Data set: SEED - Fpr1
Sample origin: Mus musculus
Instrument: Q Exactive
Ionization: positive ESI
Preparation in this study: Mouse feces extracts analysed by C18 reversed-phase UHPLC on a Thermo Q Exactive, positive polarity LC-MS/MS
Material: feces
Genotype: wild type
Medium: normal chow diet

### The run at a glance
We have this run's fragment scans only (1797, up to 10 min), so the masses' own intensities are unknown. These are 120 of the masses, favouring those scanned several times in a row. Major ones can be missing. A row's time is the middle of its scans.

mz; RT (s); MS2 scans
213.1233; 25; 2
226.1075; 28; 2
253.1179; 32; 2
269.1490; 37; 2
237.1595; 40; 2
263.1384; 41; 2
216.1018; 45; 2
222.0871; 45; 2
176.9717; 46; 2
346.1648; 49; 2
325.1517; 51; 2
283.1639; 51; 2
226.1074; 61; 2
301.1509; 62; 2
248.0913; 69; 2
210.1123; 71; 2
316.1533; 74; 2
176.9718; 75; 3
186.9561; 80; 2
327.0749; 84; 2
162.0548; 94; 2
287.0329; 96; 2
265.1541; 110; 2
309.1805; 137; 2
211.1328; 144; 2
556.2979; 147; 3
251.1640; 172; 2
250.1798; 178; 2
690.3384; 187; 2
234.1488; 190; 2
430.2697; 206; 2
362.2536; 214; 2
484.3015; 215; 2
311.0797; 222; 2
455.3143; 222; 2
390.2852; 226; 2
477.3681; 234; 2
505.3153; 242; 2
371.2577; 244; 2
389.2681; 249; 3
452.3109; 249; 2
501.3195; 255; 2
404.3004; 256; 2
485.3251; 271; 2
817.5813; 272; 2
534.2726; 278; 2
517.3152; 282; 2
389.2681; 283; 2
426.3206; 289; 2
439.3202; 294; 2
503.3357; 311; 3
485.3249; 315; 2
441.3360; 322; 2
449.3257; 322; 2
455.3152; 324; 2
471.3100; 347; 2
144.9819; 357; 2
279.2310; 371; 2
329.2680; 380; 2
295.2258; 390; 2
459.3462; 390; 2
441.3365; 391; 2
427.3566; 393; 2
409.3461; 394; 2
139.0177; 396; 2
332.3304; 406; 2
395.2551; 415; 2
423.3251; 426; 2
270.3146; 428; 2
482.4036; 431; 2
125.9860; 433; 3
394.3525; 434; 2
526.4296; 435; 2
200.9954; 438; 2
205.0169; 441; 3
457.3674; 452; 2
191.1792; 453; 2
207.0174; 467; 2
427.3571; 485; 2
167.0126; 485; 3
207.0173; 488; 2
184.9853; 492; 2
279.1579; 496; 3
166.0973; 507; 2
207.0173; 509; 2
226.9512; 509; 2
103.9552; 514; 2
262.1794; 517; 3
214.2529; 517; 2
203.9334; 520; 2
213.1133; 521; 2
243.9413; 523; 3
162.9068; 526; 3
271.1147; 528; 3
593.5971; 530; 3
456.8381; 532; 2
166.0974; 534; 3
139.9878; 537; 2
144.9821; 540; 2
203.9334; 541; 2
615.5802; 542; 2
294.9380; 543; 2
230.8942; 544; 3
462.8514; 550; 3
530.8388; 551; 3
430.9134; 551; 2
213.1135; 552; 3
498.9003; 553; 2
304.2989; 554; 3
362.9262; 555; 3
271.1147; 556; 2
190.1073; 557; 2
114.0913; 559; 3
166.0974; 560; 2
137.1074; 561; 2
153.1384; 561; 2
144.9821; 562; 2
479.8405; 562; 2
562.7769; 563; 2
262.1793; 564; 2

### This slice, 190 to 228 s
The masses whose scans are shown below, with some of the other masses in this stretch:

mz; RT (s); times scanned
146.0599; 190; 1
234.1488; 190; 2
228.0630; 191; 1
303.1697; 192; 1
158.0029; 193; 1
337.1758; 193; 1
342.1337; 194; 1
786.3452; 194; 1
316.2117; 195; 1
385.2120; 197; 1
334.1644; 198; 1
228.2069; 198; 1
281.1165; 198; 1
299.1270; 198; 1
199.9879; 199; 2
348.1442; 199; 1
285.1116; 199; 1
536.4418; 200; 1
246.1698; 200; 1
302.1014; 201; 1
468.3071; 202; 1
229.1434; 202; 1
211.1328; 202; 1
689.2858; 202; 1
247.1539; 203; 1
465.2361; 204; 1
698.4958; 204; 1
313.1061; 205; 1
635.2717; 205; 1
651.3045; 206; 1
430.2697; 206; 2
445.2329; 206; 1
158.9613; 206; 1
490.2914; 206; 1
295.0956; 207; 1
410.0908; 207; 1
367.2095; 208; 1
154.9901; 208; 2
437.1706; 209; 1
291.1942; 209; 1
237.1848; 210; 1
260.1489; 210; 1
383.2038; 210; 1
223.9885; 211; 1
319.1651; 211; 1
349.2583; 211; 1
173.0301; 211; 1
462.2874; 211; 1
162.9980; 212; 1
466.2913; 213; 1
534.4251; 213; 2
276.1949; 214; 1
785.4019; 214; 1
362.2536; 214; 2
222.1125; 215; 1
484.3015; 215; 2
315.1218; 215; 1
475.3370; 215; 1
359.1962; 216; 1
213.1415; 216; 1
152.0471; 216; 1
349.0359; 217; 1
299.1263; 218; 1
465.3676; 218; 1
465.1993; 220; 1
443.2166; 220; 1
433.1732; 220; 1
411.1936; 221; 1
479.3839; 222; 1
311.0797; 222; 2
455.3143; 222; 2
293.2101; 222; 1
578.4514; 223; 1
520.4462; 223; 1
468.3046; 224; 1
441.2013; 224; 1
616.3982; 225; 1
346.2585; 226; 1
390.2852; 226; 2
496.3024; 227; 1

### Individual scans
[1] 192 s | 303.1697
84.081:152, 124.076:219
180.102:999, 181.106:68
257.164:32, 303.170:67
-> Ion formula probably C17H23N2O3+.
Peak formulas, by exact mass: m/z 84.081 C5H10N+; m/z 124.076 C7H10NO+ loss of C10H13NO2; m/z 180.102 C10H14NO2+ loss of C7H9NO; m/z 303.170 precursor

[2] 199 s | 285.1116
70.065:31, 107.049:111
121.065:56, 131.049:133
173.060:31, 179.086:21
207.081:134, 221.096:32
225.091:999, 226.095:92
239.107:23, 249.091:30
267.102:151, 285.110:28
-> Composition C17H17O4+; not identified further.
Peak formulas, by exact mass: m/z 107.049 C7H7O+ loss of C10H10O3; m/z 121.065 C8H9O+ loss of C9H8O3; m/z 131.049 C9H7O+ loss of C8H10O3; m/z 207.081 C15H11O+ loss of C2H6O3; m/z 225.091 C15H13O2+ loss of C2H4O2; m/z 267.102 C17H15O3+ loss of H2O; m/z 285.110 precursor

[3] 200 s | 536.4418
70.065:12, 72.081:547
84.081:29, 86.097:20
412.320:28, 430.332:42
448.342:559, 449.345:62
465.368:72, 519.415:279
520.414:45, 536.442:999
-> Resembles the [M+H]+ spectrum of a known compound (CC(CCC(=O)NCCCNCCCCN)C1CCC2C3C(O)CC4CC(O)CCC4(C)C3CCC12C, m/z 520.4473); the precursor differs by +O. Formula C31H57N3O4, [M+H]+. Likely change: an extra oxygen (hydroxylated or oxidized form). The scaffold is a hypothesis.
Peak formulas, by exact mass: m/z 72.081 C4H10N+; m/z 84.081 C5H10N+; m/z 448.342 C27H46NO4+ loss of C4H12N2; m/z 519.415 C31H55N2O4+ loss of NH3; m/z 536.442 precursor

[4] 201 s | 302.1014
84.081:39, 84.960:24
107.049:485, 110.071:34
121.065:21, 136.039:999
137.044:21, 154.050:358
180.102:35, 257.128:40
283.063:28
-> Ion C16H16NO5+, likely [M+H]+ of C16H15NO5; structure open. Likely class: Benzene and substituted derivatives.
Peak formulas, by exact mass: m/z 107.049 C7H7O+ loss of C9H9NO4; m/z 136.039 C7H6NO2+ loss of C9H10O3; m/z 154.050 C7H8NO3+ loss of C9H8O2

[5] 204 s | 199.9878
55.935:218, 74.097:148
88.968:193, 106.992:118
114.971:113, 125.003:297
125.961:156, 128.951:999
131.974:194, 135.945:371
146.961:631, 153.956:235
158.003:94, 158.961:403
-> Reads as inorganic or metal-containing ion.

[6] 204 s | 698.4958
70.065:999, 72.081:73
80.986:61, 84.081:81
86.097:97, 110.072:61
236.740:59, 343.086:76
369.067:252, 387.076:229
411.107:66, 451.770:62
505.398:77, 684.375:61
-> Small ions: 86.097 C5H12N+, 84.081 C5H10N+, 72.081 C4H10N+, 70.065 C4H8N+. Possible markers: 70.065 (proline immonium).

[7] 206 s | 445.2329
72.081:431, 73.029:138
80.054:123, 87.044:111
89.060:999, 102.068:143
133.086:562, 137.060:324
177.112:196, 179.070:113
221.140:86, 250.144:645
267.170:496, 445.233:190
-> [M+H]+ of C24H32N2O6; a weak lead is JBIR-94, COc1cc(CCC(=O)NCCCCNC(=O)CCc2ccc(O)c(OC)c2)ccc1O or something close to it.
Peak formulas, by exact mass: m/z 72.081 C4H10N+; m/z 73.029 C3H5O2+; m/z 87.044 C4H7O2+; m/z 137.060 C8H9O2+; m/z 179.070 C10H11O3+; m/z 250.144 C14H20NO3+ loss of C10H13NO3; m/z 267.170 C14H23N2O3+ loss of C10H10O3; m/z 445.233 precursor
Chance of each structure for C24H32N2O6 [M+H]+: JBIR-94, COc1cc(CCC(=O)NCCCCNC(=O)CCc2ccc(O)c(OC)c2)ccc1O (41%); COc1ccc(CCC(=O)NCCCCNC(=O)CCc2ccc(OC)c(O)c2)cc1O (in silico) (3%); none of these (56%)

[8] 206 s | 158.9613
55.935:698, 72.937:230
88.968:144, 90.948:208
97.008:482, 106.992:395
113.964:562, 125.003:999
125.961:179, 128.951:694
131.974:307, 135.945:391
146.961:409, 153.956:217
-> Reads as inorganic or metal-containing ion.

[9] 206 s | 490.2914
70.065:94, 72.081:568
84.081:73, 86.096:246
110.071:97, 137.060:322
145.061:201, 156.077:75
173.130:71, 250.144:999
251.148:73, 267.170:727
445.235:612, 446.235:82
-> Ion formula probably C26H40N3O6+.
Peak formulas, by exact mass: m/z 70.065 C4H8N+; m/z 72.081 C4H10N+; m/z 84.081 C5H10N+; m/z 86.096 C5H12N+; m/z 110.071 C5H8N3+; m/z 137.060 C8H9O2+; m/z 145.061 C5H9N2O3+; m/z 156.077 C6H10N3O2+; m/z 250.144 C14H20NO3+; m/z 267.170 C14H23N2O3+; m/z 445.235 C24H33N2O6+ loss of C2H7N

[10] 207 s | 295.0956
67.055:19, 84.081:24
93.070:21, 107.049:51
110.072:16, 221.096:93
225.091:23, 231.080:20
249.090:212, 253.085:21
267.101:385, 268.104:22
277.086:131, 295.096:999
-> Composition C18H15O4+; not identified further.
Peak formulas, by exact mass: m/z 67.055 C5H7+; m/z 93.070 C7H9+; m/z 107.049 C7H7O+ loss of C11H8O3; m/z 221.096 C16H13O+ loss of C2H2O3; m/z 225.091 C15H13O2+ loss of C3H2O2; m/z 231.080 C17H11O+ loss of CH2O2 + H2O; m/z 249.090 C17H13O2+ loss of CH2O2; m/z 253.085 C16H13O3+ loss of C2H2O; m/z 267.101 C17H15O3+ loss of CO; m/z 277.086 C18H13O3+ loss of H2O; m/z 295.096 precursor

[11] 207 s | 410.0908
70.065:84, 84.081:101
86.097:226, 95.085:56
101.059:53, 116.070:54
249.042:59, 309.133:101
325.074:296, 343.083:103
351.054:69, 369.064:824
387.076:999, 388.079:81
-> Small ions: 116.070 C5H10NO2+, 95.085 C7H11+, 86.097 C5H12N+, 84.081 C5H10N+, 70.065 C4H8N+. Possible markers: 86.097 (leucine or isoleucine immonium).

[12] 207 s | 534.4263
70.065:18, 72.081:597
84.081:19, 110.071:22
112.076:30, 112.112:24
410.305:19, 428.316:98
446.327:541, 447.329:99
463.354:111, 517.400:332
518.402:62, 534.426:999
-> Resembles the [M+H]+ spectrum of a known compound (CC(CCC(=O)NCCCNCCCCN)C1CCC2C3C(O)CC4CC(O)CCC4(C)C3CCC12C, m/z 520.4473); the precursor differs by +O -H2. That gives C31H55N3O4 ([M+H]+). Likely change: CH2 oxidized to a carbonyl. Treat the relationship as a lead only.
Peak formulas, by exact mass: m/z 72.081 C4H10N+; m/z 84.081 C5H10N+; m/z 112.076 C6H10NO+; m/z 112.112 C7H14N+; m/z 446.327 C27H44NO4+ loss of C4H12N2; m/z 517.400 C31H53N2O4+ loss of NH3; m/z 534.426 precursor

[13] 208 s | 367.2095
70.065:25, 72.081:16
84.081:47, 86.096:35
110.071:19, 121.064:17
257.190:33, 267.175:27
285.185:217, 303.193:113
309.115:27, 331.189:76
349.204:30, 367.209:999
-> Neutral losses: 2 H2O to 331.189, CH2O2 + H2O to 303.193. Small ions: 110.071 C5H8N3+, 86.096 C5H12N+, 84.081 C5H10N+, 72.081 C4H10N+, 70.065 C4H8N+. Possible markers: 86.096 (leucine or isoleucine immonium), 84.081 (lysine or pipecolate immonium).

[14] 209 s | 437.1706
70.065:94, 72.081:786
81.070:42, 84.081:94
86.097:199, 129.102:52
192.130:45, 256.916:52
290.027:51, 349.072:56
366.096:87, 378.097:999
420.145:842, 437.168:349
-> Ion formula probably C24H25N2O6+.
Peak formulas, by exact mass: m/z 70.065 C4H8N+; m/z 72.081 C4H10N+; m/z 81.070 C6H9+; m/z 84.081 C5H10N+; m/z 86.097 C5H12N+; m/z 129.102 C6H13N2O+; m/z 349.072 C20H13O6+ loss of C4H12N2; m/z 366.096 C20H16NO6+ loss of C4H9N; m/z 378.097 C21H16NO6+ loss of C3H9N; m/z 420.145 C24H22NO6+ loss of NH3; m/z 437.168 precursor

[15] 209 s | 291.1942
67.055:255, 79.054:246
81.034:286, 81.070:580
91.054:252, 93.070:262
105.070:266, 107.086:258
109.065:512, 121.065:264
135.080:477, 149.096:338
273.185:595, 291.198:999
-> Neutral losses: H2O to 273.185. Small ions: 149.096 C10H13O+, 121.065 C8H9O+, 109.065 C7H9O+, 107.086 C8H11+, 105.070 C8H9+, 93.070 C7H9+, 91.054 C7H7+, 81.070 C6H9+, 81.034 C5H5O+, 79.054 C6H7+, 67.055 C5H7+. Possible markers: 91.054 (benzyl or tropylium).

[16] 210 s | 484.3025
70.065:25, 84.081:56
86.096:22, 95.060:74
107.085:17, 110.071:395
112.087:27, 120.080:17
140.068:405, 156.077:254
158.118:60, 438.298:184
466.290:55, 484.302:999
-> Ion C24H42N3O7+, likely [M+H]+ of C24H41N3O7; structure open. This scan alone may not settle the call.
Peak formulas, by exact mass: m/z 70.065 C4H8N+; m/z 84.081 C5H10N+; m/z 86.096 C5H12N+; m/z 95.060 C5H7N2+; m/z 107.085 C8H11+; m/z 110.071 C5H8N3+; m/z 112.087 C5H10N3+; m/z 120.080 C8H10N+; m/z 156.077 C6H10N3O2+; m/z 158.118 C8H16NO2+; m/z 438.298 C23H40N3O5+ loss of CH2O2; m/z 466.290 C24H40N3O6+ loss of H2O; m/z 484.302 precursor

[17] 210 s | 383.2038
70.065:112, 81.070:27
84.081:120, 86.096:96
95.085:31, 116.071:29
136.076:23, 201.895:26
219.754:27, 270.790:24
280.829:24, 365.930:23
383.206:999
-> Small ions: 136.076 C8H10NO+, 116.071 C5H10NO2+, 95.085 C7H11+, 86.096 C5H12N+, 84.081 C5H10N+, 81.070 C6H9+, 70.065 C4H8N+. Possible markers: 136.076 (tyrosine immonium), 86.096 (leucine or isoleucine immonium), 84.081 (lysine or pipecolate immonium).

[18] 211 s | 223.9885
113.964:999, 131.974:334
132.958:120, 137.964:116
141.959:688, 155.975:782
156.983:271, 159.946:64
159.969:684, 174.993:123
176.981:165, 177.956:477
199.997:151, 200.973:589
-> Reads as inorganic or metal-containing ion.

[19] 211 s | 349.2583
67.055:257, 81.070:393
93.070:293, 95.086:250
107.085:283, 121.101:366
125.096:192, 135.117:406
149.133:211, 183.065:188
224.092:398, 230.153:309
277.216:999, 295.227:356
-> Ion C18H37O6+, likely [M+H]+ of C18H36O6; structure open. Likely class: Fatty Acyls.
Peak formulas, by exact mass: m/z 67.055 C5H7+; m/z 81.070 C6H9+; m/z 93.070 C7H9+; m/z 95.086 C7H11+; m/z 107.085 C8H11+; m/z 121.101 C9H13+; m/z 125.096 C8H13O+; m/z 135.117 C10H15+; m/z 149.133 C11H17+; m/z 277.216 C18H29O2+; m/z 295.227 C18H31O3+ loss of 3 H2O
Chance of each structure for C18H36O6 [M+H]+: 9,10,12,13-Tetrahydroxyoctadecanoic acid, CCCCCC(O)C(O)CC(O)C(O)CCCCCCCC(=O)O (19%); O=C(O)CCCCCCCC(O)CCC(O)C(O)CCCCCO (in silico) (5%); none of these (76%)

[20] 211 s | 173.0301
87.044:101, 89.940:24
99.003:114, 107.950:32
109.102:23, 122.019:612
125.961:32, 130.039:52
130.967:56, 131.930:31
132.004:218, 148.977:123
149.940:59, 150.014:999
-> Reads as inorganic or metal-containing ion. This scan alone may not settle the call.

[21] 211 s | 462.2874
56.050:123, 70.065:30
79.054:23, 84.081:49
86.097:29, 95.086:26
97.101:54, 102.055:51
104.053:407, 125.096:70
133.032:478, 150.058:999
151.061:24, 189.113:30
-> Ion formula probably C23H44NO6S+.
Peak formulas, by exact mass: m/z 56.050 C3H6N+; m/z 84.081 C5H10N+; m/z 97.101 C7H13+; m/z 102.055 C4H8NO2+; m/z 104.053 C4H10NS+; m/z 125.096 C8H13O+; m/z 133.032 C5H9O2S+; m/z 150.058 C5H12NO2S+

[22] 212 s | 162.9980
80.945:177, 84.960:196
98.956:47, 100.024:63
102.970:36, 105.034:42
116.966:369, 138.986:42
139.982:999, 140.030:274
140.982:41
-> Reads as inorganic or metal-containing ion.

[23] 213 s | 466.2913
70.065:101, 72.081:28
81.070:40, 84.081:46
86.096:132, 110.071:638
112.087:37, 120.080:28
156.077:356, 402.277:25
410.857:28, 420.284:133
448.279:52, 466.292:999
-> Elutes with scan 16, and the two masses fit one molecule, C24H41N3O7, as [M+H]+ there and [M+H-H2O]+ here. That would make the ion C24H40N3O6+.
Peak formulas, by exact mass: m/z 70.065 C4H8N+; m/z 72.081 C4H10N+; m/z 81.070 C6H9+; m/z 84.081 C5H10N+; m/z 86.096 C5H12N+; m/z 110.071 C5H8N3+; m/z 112.087 C5H10N3+; m/z 120.080 C8H10N+; m/z 156.077 C6H10N3O2+; m/z 420.284 C23H38N3O4+ loss of CH2O2; m/z 448.279 C24H38N3O5+ loss of H2O; m/z 466.292 precursor

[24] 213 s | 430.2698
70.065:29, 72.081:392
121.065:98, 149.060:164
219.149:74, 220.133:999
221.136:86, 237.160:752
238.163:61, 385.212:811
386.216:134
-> Tentative formulas, best first: C24H36N3O4+, score 0.62. Top candidate: [M+H]+ of C24H35N3O4. If C24H36N3O4+: fragments: 385.212 C22H29N2O4+, 237.160 C13H21N2O2+, 220.133 C13H18NO2+, 219.149 C13H19N2O+, 149.060 C9H9O2+, 121.065 C8H9O+, 72.081 C4H10N+. Neutral losses: C2H7N to 385.212.

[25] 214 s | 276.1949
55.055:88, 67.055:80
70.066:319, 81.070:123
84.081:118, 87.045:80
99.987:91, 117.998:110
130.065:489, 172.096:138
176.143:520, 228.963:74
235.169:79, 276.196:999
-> Ion formula probably C17H26NO2+.
Peak formulas, by exact mass: m/z 55.055 C4H7+; m/z 67.055 C5H7+; m/z 70.066 C4H8N+; m/z 81.070 C6H9+ loss of C11H17NO2; m/z 84.081 C5H10N+ loss of C12H16O2; m/z 87.045 C4H7O2+ loss of C13H19N; m/z 130.065 C9H8N+ loss of C8H18O2; m/z 176.143 C12H18N+ loss of C5H8O2; m/z 235.169 C15H23O2+ loss of C2H3N; m/z 276.196 precursor

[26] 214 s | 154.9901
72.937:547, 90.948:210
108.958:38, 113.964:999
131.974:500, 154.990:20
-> Reads as inorganic or metal-containing ion.

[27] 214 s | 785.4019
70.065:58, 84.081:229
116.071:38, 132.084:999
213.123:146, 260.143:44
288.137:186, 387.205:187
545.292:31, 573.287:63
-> Ion C38H57N8O8S+, likely [M+H]+ of C38H56N8O8S; structure open.
Peak formulas, by exact mass: m/z 70.065 C4H8N+; m/z 84.081 C5H10N+; m/z 132.084 C6H14NS+
Chance of each structure for C38H56N8O8S [M+H]+: CSCCC(C(=O)NC(CCC(N)=O)C(=O)NC(C(=O)NC(Cc1c[nH]c2ccccc12)C(=O)N1CCCC1C(=O)N1CCCC1C(=O)O)C(C)C)N(C)C (in silico) (10%); none of these (90%)

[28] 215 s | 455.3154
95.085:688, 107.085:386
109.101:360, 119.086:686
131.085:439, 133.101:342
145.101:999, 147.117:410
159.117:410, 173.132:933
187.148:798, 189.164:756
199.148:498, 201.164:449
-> Small ions: 173.132 C13H17+, 159.117 C12H15+, 147.117 C11H15+, 145.101 C11H13+, 133.101 C10H13+, 131.085 C10H11+, 119.086 C9H11+, 109.101 C8H13+, 107.085 C8H11+, 95.085 C7H11+.

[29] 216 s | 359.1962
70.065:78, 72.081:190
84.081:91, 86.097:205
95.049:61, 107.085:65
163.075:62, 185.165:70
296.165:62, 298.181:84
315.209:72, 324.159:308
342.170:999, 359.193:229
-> Composition C20H27N2O4+; not identified further.
Peak formulas, by exact mass: m/z 70.065 C4H8N+; m/z 72.081 C4H10N+; m/z 84.081 C5H10N+; m/z 86.097 C5H12N+; m/z 95.049 C6H7O+; m/z 107.085 C8H11+; m/z 163.075 C10H11O2+ loss of C10H16N2O2; m/z 185.165 C10H21N2O+ loss of C10H6O3; m/z 296.165 C19H22NO2+ loss of CH5NO2; m/z 298.181 C19H24NO2+ loss of CH3NO2; m/z 324.159 C20H22NO3+ loss of H2O + NH3; m/z 342.170 C20H24NO4+ loss of NH3; m/z 359.193 precursor

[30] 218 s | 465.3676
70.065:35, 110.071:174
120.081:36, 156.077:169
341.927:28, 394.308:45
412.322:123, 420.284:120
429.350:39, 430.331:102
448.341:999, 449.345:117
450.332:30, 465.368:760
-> Ion C27H49N2O4+, likely [M+H]+ of C27H48N2O4; structure open. Likely class: Steroids and steroid derivatives.
Peak formulas, by exact mass: m/z 394.308 C27H40NO+; m/z 412.322 C27H42NO2+ loss of 2 H2O + NH3; m/z 430.331 C27H44NO3+ loss of H2O + NH3; m/z 448.341 C27H46NO4+ loss of NH3; m/z 465.368 precursor
Chance of each structure for C27H48N2O4 [M+H]+: CC(CCC(=O)NCCCN)C1CCC2C3C(O)C(O)C4CC(O)CCC4(C)C3CCC12C (in silico) (15%); CC(CCC(=O)NCCCN)C1C(O)CC2C3C(O)CC4CC(O)CCC4(C)C3CCC21C (in silico) (4%); none of these (81%)

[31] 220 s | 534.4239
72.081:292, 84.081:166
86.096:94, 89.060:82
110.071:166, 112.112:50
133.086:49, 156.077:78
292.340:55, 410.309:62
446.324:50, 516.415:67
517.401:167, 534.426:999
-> Neutral losses: H2O to 516.415. Small ions: 156.077 C6H10N3O2+, 133.086 C6H13O3+, 112.112 C7H14N+, 110.071 C5H8N3+, 89.060 C4H9O2+, 86.096 C5H12N+, 84.081 C5H10N+, 72.081 C4H10N+. Possible markers: 133.086 (polyethylene glycol unit), 110.071 (histidine immonium), 89.060 (polyethylene glycol unit).

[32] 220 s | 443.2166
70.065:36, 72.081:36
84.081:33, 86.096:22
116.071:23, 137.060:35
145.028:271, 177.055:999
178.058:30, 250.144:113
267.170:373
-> Composition C24H31N2O6+; not identified further. Likely class: Cinnamic acids and derivatives.
Peak formulas, by exact mass: m/z 145.028 C9H5O2+; m/z 177.055 C10H9O3+; m/z 250.144 C14H20NO3+ loss of C10H11NO3; m/z 267.170 C14H23N2O3+ loss of C10H8O3

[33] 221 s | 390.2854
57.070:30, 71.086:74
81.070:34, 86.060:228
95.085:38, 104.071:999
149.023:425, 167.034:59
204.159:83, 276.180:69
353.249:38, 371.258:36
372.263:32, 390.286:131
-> Small ions: 104.071 C4H10NO2+, 86.060 C4H8NO+, 71.086 C5H11+.

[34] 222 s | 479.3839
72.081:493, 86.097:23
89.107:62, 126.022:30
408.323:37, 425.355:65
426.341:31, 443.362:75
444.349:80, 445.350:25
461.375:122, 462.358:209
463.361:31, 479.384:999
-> Ion C28H51N2O4+, likely [M+H]+ of C28H50N2O4; structure open. Likely class: Steroids and steroid derivatives.
Peak formulas, by exact mass: m/z 72.081 C4H10N+; m/z 86.097 C5H12N+; m/z 89.107 C4H13N2+; m/z 443.362 C28H47N2O2+ loss of 2 H2O; m/z 444.349 C28H46NO3+ loss of H2O + NH3; m/z 461.375 C28H49N2O3+ loss of H2O; m/z 462.358 C28H48NO4+ loss of NH3; m/z 479.384 precursor
Chance of each structure for C28H50N2O4 [M+H]+: CC(CCC(=O)NCCCCN)C1CCC2C3C(O)C(O)C4CC(O)CCC4(C)C3CCC12C (in silico) (17%); Putrescine-CA, CC(CCC(=O)NCCCCN)C1CCC2C3C(O)CC4CC(O)CCC4(C)C3CC(O)C12C (4%); none of these (79%)

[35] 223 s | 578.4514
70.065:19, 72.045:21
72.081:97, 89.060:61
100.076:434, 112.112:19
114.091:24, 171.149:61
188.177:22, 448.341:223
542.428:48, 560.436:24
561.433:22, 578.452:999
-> [M+H]+ of C33H59N3O5; a weak lead is CC(=O)NCCCCNCCCNC(=O)CCC(C)C1CCC2C3C(O)C(O)C4CC(O)CCC4(C)C3CCC12C or something close to it. Likely class: Steroids and steroid derivatives.
Peak formulas, by exact mass: m/z 70.065 C4H8N+; m/z 72.045 C3H6NO+; m/z 72.081 C4H10N+; m/z 100.076 C5H10NO+; m/z 112.112 C7H14N+; m/z 114.091 C6H12NO+; m/z 171.149 C9H19N2O+; m/z 448.341 C27H46NO4+ loss of C6H14N2O; m/z 578.452 precursor
Chance of each structure for C33H59N3O5 [M+H]+: CC(=O)NCCCCNCCCNC(=O)CCC(C)C1CCC2C3C(O)C(O)C4CC(O)CCC4(C)C3CCC12C (31%); CC(=O)NCCCNCCCCNC(=O)CCC(C)C1CCC2C3C(O)CC4CC(O)CCC4(C)C3CC(O)C12C (in silico) (4%); CC(=O)NCCCNCCCCNC(=O)CCC(C)C1CCC2C3C(O)C(O)C4CC(O)CCC4(C)C3CCC12C (in silico) (3%); none of these (62%)

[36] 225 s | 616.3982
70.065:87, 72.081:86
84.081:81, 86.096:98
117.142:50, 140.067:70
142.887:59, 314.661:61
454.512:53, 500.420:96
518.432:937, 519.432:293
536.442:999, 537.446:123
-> Ion C31H58N3O7S+, likely [M+H]+ of C31H57N3O7S; structure open. Likely class: Steroids and steroid derivatives.
Peak formulas, by exact mass: m/z 70.065 C4H8N+; m/z 72.081 C4H10N+; m/z 84.081 C5H10N+; m/z 86.096 C5H12N+; m/z 518.432 C31H56N3O3+ loss of H2O4S; m/z 536.442 C31H58N3O4+ loss of SO3
Chance of each structure for C31H57N3O7S [M+H]+: CC(CCC(=O)NCCCCNCCCN)C1CCC2C3C(O)CC4CC(OS(=O)(=O)O)CCC4(C)C3CC(O)C12C (in silico) (7%); CC(CCC(=O)NCCCNCCCCN)C1CCC2C3C(O)CC4CC(OS(=O)(=O)O)CCC4(C)C3CC(O)C12C (in silico) (7%); none of these (86%)

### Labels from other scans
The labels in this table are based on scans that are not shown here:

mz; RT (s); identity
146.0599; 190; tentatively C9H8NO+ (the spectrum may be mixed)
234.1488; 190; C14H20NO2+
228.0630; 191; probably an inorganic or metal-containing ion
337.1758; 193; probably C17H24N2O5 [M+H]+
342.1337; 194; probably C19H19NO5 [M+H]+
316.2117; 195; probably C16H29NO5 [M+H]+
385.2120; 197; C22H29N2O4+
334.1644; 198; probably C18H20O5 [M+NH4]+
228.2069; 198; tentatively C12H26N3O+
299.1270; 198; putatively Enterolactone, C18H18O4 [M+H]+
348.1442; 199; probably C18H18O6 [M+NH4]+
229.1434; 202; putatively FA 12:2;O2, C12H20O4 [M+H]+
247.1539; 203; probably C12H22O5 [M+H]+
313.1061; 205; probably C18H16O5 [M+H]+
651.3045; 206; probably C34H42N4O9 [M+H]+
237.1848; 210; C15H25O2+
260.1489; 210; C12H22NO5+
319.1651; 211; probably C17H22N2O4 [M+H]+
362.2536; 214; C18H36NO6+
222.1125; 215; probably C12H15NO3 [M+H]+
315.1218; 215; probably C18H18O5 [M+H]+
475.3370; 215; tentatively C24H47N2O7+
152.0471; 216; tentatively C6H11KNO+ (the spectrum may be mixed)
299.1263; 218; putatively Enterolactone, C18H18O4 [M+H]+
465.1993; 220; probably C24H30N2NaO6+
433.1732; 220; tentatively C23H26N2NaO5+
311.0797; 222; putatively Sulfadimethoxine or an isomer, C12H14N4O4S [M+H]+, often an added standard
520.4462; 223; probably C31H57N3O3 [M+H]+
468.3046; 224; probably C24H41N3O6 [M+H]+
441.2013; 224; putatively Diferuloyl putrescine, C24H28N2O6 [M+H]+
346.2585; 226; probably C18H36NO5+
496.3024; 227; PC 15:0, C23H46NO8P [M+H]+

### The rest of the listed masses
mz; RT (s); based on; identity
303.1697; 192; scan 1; tentatively C17H23N2O3+
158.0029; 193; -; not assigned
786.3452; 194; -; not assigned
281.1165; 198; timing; probably [M+H-H2O]+ of the molecule that gives 299.1270 (putatively Enterolactone)
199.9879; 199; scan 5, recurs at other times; probably an inorganic or metal-containing ion (perhaps background, or a peak's tail)
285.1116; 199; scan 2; C17H17O4+
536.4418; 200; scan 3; probably C31H57N3O4 [M+H]+
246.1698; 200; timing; probably [M+NH4]+ of the molecule that gives 229.1434 (putatively FA 12:2;O2)
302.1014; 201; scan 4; probably C16H15NO5 [M+H]+
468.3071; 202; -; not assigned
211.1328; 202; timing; probably [M+H-H2O]+ of the molecule that gives 229.1434 (putatively FA 12:2;O2)
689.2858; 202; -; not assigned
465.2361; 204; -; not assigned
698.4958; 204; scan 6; not assigned
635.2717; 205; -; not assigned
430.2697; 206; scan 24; not assigned
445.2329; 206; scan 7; tentatively JBIR-94 or an isomer, C24H32N2O6 [M+H]+
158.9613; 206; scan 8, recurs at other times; probably an inorganic or metal-containing ion (perhaps background, or a peak's tail)
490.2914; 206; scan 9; tentatively C26H40N3O6+
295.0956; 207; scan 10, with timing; probably [M+H-H2O]+ of the molecule that gives 313.1061 (C18H16O5)
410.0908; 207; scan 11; not assigned
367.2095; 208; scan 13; not assigned
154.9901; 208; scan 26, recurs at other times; probably an inorganic or metal-containing ion (perhaps background, or a peak's tail)
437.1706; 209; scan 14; tentatively C24H25N2O6+
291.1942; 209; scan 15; not assigned
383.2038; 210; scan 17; not assigned
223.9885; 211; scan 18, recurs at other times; probably an inorganic or metal-containing ion (perhaps background, or a peak's tail)
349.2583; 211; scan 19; probably C18H36O6 [M+H]+
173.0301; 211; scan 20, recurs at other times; probably an inorganic or metal-containing ion (perhaps background, or a peak's tail)
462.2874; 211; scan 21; tentatively C23H44NO6S+
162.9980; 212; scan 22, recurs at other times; probably an inorganic or metal-containing ion (perhaps background, or a peak's tail)
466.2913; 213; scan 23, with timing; probably [M+H-H2O]+ of the molecule that gives 484.3015 (C24H41N3O7)
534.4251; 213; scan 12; probably C31H55N3O4 [M+H]+
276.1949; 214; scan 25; tentatively C17H26NO2+
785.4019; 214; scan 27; probably C38H56N8O8S [M+H]+
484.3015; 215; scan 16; probably C24H41N3O7 [M+H]+
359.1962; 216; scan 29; C20H27N2O4+
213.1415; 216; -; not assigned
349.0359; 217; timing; probably [M+K]+ of the molecule that gives 311.0797 (putatively Sulfadimethoxine or an isomer), often an added standard
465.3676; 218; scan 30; probably C27H48N2O4 [M+H]+
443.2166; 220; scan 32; C24H31N2O6+
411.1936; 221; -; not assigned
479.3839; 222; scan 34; probably C28H50N2O4 [M+H]+
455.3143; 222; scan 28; not assigned
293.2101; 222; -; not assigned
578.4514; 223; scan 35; tentatively CC(=O)NCCCCNCCCNC(=O)CCC(C)C1CCC2C3C(O)C(O)C4CC(O)CCC4(C)C3CCC12C or an isomer, C33H59N3O5 [M+H]+
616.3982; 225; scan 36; probably C31H57N3O7S [M+H]+
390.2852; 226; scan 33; not assigned

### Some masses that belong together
- At 198 s, 2 masses probably come from one molecule, putatively Enterolactone (C18H18O4): 299.1270 [M+H]+ and 281.1165 [M+H-H2O]+.
- At 202 s, 3 masses probably come from one molecule, putatively FA 12:2;O2 (C12H20O4): 229.1434 [M+H]+, 246.1698 [M+NH4]+ and 211.1328 [M+H-H2O]+.
- At 205 s, 2 masses probably come from one molecule, C18H16O5: 313.1061 [M+H]+ and 295.0956 [M+H-H2O]+.
- At 215 s, 2 masses probably come from one molecule, C24H41N3O7: 484.3015 [M+H]+ and 466.2913 [M+H-H2O]+.
- At 222 s, 2 masses probably come from one molecule, putatively Sulfadimethoxine or an isomer (C12H14N4O4S), often an added standard: 311.0797 [M+H]+ and 349.0359 [M+K]+.